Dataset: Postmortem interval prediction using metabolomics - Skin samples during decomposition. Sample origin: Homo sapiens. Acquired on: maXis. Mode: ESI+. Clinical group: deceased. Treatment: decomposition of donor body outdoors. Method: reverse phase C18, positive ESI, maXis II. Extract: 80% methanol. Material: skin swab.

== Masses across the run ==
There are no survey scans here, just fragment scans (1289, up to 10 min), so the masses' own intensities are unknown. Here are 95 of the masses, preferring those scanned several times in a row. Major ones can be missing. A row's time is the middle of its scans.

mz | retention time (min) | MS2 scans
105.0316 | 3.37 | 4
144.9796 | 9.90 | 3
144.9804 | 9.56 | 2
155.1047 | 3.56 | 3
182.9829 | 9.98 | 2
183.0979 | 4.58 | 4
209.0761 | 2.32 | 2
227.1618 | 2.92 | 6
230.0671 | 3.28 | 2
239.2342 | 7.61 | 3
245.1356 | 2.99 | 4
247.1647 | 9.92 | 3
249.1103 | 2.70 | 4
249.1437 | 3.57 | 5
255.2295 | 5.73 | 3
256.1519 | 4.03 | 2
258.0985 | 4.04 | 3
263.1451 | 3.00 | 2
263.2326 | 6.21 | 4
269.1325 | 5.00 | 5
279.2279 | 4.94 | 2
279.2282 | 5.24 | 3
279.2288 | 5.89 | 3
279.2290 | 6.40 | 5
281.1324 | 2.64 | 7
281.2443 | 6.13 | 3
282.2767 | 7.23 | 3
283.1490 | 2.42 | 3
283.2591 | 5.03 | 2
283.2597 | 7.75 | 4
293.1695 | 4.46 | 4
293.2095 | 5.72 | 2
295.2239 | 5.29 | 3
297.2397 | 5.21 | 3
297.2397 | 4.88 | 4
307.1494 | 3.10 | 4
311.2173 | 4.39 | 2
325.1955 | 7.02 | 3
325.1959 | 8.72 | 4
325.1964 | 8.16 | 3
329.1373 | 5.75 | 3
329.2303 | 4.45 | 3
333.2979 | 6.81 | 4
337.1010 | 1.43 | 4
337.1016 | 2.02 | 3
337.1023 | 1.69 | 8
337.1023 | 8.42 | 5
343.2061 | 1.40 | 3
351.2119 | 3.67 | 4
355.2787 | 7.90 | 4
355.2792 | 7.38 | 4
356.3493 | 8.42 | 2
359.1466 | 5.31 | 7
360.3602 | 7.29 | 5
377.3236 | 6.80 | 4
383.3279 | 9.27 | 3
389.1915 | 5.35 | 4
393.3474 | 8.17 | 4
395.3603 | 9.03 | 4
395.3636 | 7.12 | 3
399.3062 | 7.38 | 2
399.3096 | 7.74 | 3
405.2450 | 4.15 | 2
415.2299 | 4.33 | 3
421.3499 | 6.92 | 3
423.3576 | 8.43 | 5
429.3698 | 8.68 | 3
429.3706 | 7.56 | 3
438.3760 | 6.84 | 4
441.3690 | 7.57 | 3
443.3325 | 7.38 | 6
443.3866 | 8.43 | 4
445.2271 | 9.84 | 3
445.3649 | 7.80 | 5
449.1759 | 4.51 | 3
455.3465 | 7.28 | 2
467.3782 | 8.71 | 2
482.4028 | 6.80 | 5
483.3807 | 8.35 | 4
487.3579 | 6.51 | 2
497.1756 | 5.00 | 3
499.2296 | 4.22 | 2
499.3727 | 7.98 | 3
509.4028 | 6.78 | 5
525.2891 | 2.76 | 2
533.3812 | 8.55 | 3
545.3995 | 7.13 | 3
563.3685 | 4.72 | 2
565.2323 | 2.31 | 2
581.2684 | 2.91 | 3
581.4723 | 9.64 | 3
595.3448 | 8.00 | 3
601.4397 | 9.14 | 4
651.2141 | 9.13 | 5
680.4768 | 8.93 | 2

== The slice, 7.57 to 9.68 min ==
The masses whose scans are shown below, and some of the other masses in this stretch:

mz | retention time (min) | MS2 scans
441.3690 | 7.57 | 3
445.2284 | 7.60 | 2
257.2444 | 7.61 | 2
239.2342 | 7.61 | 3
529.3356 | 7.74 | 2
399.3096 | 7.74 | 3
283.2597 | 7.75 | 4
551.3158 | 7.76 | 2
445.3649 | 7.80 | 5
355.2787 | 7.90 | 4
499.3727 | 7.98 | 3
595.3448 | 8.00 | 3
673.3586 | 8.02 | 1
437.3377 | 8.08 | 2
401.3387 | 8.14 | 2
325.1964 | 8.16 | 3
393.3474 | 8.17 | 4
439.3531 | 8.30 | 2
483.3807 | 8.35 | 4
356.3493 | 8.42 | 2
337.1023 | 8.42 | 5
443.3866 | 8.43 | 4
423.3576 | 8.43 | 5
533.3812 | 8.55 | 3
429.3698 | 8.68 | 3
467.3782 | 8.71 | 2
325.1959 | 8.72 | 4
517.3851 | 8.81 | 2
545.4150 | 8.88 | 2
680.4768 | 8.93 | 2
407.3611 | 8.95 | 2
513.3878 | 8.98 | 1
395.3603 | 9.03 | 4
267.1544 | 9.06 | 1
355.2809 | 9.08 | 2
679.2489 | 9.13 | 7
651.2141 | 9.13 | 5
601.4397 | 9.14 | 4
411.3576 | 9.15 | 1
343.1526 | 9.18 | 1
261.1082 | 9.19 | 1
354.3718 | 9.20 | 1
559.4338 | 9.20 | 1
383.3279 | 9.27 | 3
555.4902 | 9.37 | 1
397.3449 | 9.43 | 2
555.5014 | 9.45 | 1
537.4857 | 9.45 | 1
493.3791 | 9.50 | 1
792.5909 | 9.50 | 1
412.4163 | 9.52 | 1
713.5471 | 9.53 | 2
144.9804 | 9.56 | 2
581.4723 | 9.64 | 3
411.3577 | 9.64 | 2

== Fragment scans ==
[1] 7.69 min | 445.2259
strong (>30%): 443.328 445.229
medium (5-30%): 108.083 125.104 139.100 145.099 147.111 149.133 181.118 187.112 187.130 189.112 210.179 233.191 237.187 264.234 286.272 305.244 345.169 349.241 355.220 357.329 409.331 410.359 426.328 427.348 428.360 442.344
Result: By mass alone: 147.111 C6H15N2O2+. No formula scored well. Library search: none.

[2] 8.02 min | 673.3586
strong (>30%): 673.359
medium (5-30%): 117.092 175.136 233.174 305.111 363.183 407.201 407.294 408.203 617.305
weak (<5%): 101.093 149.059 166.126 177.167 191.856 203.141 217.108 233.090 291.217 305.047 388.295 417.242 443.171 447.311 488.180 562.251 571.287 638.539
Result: Candidate ion formulas, none certain: C41H50N2NaO5+ 0.29. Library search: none.

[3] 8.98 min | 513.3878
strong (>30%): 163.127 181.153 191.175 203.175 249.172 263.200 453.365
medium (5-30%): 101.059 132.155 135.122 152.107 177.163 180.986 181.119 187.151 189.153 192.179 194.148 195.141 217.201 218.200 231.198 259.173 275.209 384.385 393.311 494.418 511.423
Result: Tentative composition C33H53O4+. This scan alone may not settle the call. Some main peaks are unassigned, so the spectrum may be mixed.

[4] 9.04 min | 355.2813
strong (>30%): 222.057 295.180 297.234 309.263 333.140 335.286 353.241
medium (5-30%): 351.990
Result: Tentative composition C21H39O4+. This scan alone may not settle the call.

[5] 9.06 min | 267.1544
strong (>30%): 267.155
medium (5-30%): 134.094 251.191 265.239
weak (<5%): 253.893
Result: Tentative composition C13H24NaO4+. This scan alone may not settle the call.

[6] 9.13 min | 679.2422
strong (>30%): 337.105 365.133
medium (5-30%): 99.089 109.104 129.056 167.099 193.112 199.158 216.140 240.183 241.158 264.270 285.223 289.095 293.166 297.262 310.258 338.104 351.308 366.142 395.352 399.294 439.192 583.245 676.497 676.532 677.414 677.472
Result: Tentative composition C35H35N8O5S+. Estimated probability 0.57.
Candidates for C35H34N8O5S [M+H]+, with the chance of each: [C-]#[N+]C(=Cc1cc2c(s1)-c1ccc(N(C)CCOC(=O)NCc3ccc(COc4nc(N)nc5nc[nH]c45)cc3)cc1C2(C)C)C(=O)OC 29%; COC(=O)C(C#N)=Cc1cc2c(s1)-c1ccc(N(C)CCOC(=O)NCc3ccc(COc4nc(N)nc5nc[nH]c45)cc3)cc1C2(C)C 10%; other 61%
Assigned peaks: 129.056 C6H9O3+; 193.112 C6H17N4OS+; 240.183 C11H22N5O+

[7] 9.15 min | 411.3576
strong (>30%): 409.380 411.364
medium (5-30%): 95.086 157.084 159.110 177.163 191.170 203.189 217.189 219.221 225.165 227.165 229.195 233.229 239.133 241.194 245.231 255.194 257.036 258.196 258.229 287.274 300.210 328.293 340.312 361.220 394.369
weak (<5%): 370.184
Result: Tentative composition C29H47O+. This scan alone may not settle the call.

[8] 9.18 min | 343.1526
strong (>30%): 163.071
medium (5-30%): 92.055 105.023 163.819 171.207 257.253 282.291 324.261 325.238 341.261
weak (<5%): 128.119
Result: Tentative composition C20H23O5+. This scan alone may not settle the call. Some main peaks are unassigned, so the spectrum may be mixed.

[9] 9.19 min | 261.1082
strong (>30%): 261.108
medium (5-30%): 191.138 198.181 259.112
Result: Tentative composition C13H18NaO4+. Another ion of the same compound would help confirm this.

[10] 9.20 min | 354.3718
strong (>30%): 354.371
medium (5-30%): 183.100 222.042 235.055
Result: Tentative composition C23H48NO+. This scan alone may not settle the call.

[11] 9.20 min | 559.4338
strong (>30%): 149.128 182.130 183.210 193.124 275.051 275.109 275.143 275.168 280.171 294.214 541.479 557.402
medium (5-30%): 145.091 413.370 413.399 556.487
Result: Tentative composition C35H59O5+. This scan alone may not settle the call.

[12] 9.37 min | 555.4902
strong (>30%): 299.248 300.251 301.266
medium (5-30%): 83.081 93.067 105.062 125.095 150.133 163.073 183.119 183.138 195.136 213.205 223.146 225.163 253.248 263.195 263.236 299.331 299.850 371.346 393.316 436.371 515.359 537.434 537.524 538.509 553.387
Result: Tentative composition C34H67O5+. This scan alone may not settle the call. Some main peaks are unassigned, so the spectrum may be mixed.

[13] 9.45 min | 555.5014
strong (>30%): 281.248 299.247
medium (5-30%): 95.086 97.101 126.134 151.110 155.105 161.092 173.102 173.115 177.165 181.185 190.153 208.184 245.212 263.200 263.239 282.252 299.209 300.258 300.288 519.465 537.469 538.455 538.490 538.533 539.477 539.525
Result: Tentative composition C34H67O5+. This scan alone may not settle the call. Some main peaks are unassigned, so the spectrum may be mixed.

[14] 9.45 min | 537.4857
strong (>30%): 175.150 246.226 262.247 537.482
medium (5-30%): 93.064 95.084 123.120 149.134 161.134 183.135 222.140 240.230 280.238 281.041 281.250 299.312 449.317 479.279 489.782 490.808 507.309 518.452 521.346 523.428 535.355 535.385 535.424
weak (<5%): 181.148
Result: Tentative composition C34H65O4+. Another ion of the same compound would help confirm this. Some main peaks are unassigned, so the spectrum may be mixed.

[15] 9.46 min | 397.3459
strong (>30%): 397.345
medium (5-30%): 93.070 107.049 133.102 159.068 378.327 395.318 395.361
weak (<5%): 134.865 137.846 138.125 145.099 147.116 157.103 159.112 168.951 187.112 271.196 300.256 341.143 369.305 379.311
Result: Tentative composition C28H45O+. This scan alone may not settle the call.

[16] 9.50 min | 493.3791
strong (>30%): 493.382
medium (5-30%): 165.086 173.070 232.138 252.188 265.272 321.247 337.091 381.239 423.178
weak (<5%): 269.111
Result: Tentative composition C28H54NaO5+. This scan alone may not settle the call.

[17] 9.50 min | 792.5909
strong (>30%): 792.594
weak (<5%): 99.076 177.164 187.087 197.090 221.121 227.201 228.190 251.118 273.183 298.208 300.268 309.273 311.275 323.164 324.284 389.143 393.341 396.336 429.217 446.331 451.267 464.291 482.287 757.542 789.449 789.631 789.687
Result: Tentatively the lipid HexCer 38:2;O3 (C44H83NO9, [M+Na]+). Another ion of the same compound would help confirm this. Estimated probability 0.69.
Assigned peaks: 177.164 C13H21+; 227.201 C14H27O2+; 309.273 C18H38NaO2+; 311.275 C23H35+; 324.284 C18H39NNaO2+; 451.267 C23H40NaO7+; 792.594 precursor

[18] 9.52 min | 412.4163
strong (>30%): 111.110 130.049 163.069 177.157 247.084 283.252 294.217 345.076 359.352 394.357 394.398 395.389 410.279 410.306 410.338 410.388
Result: Tentative composition C26H54NO2+. This scan alone may not settle the call. Some main peaks are unassigned, so the spectrum may be mixed.

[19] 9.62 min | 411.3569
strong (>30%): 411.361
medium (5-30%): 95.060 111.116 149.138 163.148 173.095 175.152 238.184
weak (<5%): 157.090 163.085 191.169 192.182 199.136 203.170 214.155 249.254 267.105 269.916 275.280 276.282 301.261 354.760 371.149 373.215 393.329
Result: Tentative composition C29H47O+. This scan alone may not settle the call.

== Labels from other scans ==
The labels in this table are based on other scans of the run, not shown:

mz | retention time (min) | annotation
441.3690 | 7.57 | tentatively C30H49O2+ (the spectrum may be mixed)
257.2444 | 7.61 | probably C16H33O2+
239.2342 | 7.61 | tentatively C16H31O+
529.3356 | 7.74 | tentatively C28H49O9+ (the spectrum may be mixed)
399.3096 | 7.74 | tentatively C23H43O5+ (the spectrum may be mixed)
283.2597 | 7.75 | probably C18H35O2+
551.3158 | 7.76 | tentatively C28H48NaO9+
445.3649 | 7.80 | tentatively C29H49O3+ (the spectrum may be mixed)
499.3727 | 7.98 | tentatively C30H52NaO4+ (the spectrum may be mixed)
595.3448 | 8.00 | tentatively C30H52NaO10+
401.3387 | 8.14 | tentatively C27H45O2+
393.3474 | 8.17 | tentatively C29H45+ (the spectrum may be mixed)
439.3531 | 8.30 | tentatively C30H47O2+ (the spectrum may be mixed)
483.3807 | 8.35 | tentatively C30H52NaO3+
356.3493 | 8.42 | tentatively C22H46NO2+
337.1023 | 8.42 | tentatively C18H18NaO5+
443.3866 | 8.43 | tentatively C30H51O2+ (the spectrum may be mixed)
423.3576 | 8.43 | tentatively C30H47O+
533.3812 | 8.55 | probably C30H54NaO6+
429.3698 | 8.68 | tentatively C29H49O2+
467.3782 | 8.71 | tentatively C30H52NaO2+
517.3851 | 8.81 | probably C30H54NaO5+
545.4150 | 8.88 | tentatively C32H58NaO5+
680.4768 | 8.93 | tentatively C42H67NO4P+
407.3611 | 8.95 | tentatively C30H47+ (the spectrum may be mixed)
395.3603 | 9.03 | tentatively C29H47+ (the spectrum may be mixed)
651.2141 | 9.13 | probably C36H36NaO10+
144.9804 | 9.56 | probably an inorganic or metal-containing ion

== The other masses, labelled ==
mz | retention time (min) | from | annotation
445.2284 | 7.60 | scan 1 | unassigned
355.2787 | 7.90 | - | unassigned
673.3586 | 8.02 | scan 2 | unassigned
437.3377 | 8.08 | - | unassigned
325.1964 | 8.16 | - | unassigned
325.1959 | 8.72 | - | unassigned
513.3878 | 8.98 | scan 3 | tentatively C33H53O4+ (the spectrum may be mixed)
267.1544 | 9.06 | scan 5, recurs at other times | tentatively C13H24NaO4+ (perhaps background, or a peak's tail)
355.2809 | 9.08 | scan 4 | tentatively C21H39O4+
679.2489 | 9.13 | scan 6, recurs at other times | tentatively C35H35N8O5S+ (perhaps background, or a peak's tail)
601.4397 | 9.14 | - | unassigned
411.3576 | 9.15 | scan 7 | tentatively C29H47O+
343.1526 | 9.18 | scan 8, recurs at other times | tentatively C20H23O5+ (the spectrum may be mixed) (perhaps background, or a peak's tail)
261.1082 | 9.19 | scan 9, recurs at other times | tentatively C13H18NaO4+ (perhaps background, or a peak's tail)
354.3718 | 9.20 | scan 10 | tentatively C23H48NO+
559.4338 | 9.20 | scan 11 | tentatively C35H59O5+
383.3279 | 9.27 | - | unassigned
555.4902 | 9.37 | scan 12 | tentatively C34H67O5+ (the spectrum may be mixed)
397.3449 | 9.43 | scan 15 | tentatively C28H45O+
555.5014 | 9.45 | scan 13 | tentatively C34H67O5+ (the spectrum may be mixed)
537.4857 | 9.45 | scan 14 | tentatively C34H65O4+ (the spectrum may be mixed)
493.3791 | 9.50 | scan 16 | tentatively C28H54NaO5+
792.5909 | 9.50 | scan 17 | tentatively HexCer 38:2;O3, C44H83NO9 [M+Na]+
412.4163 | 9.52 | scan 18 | tentatively C26H54NO2+ (the spectrum may be mixed)
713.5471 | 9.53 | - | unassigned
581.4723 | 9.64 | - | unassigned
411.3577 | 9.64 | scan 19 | tentatively C29H47O+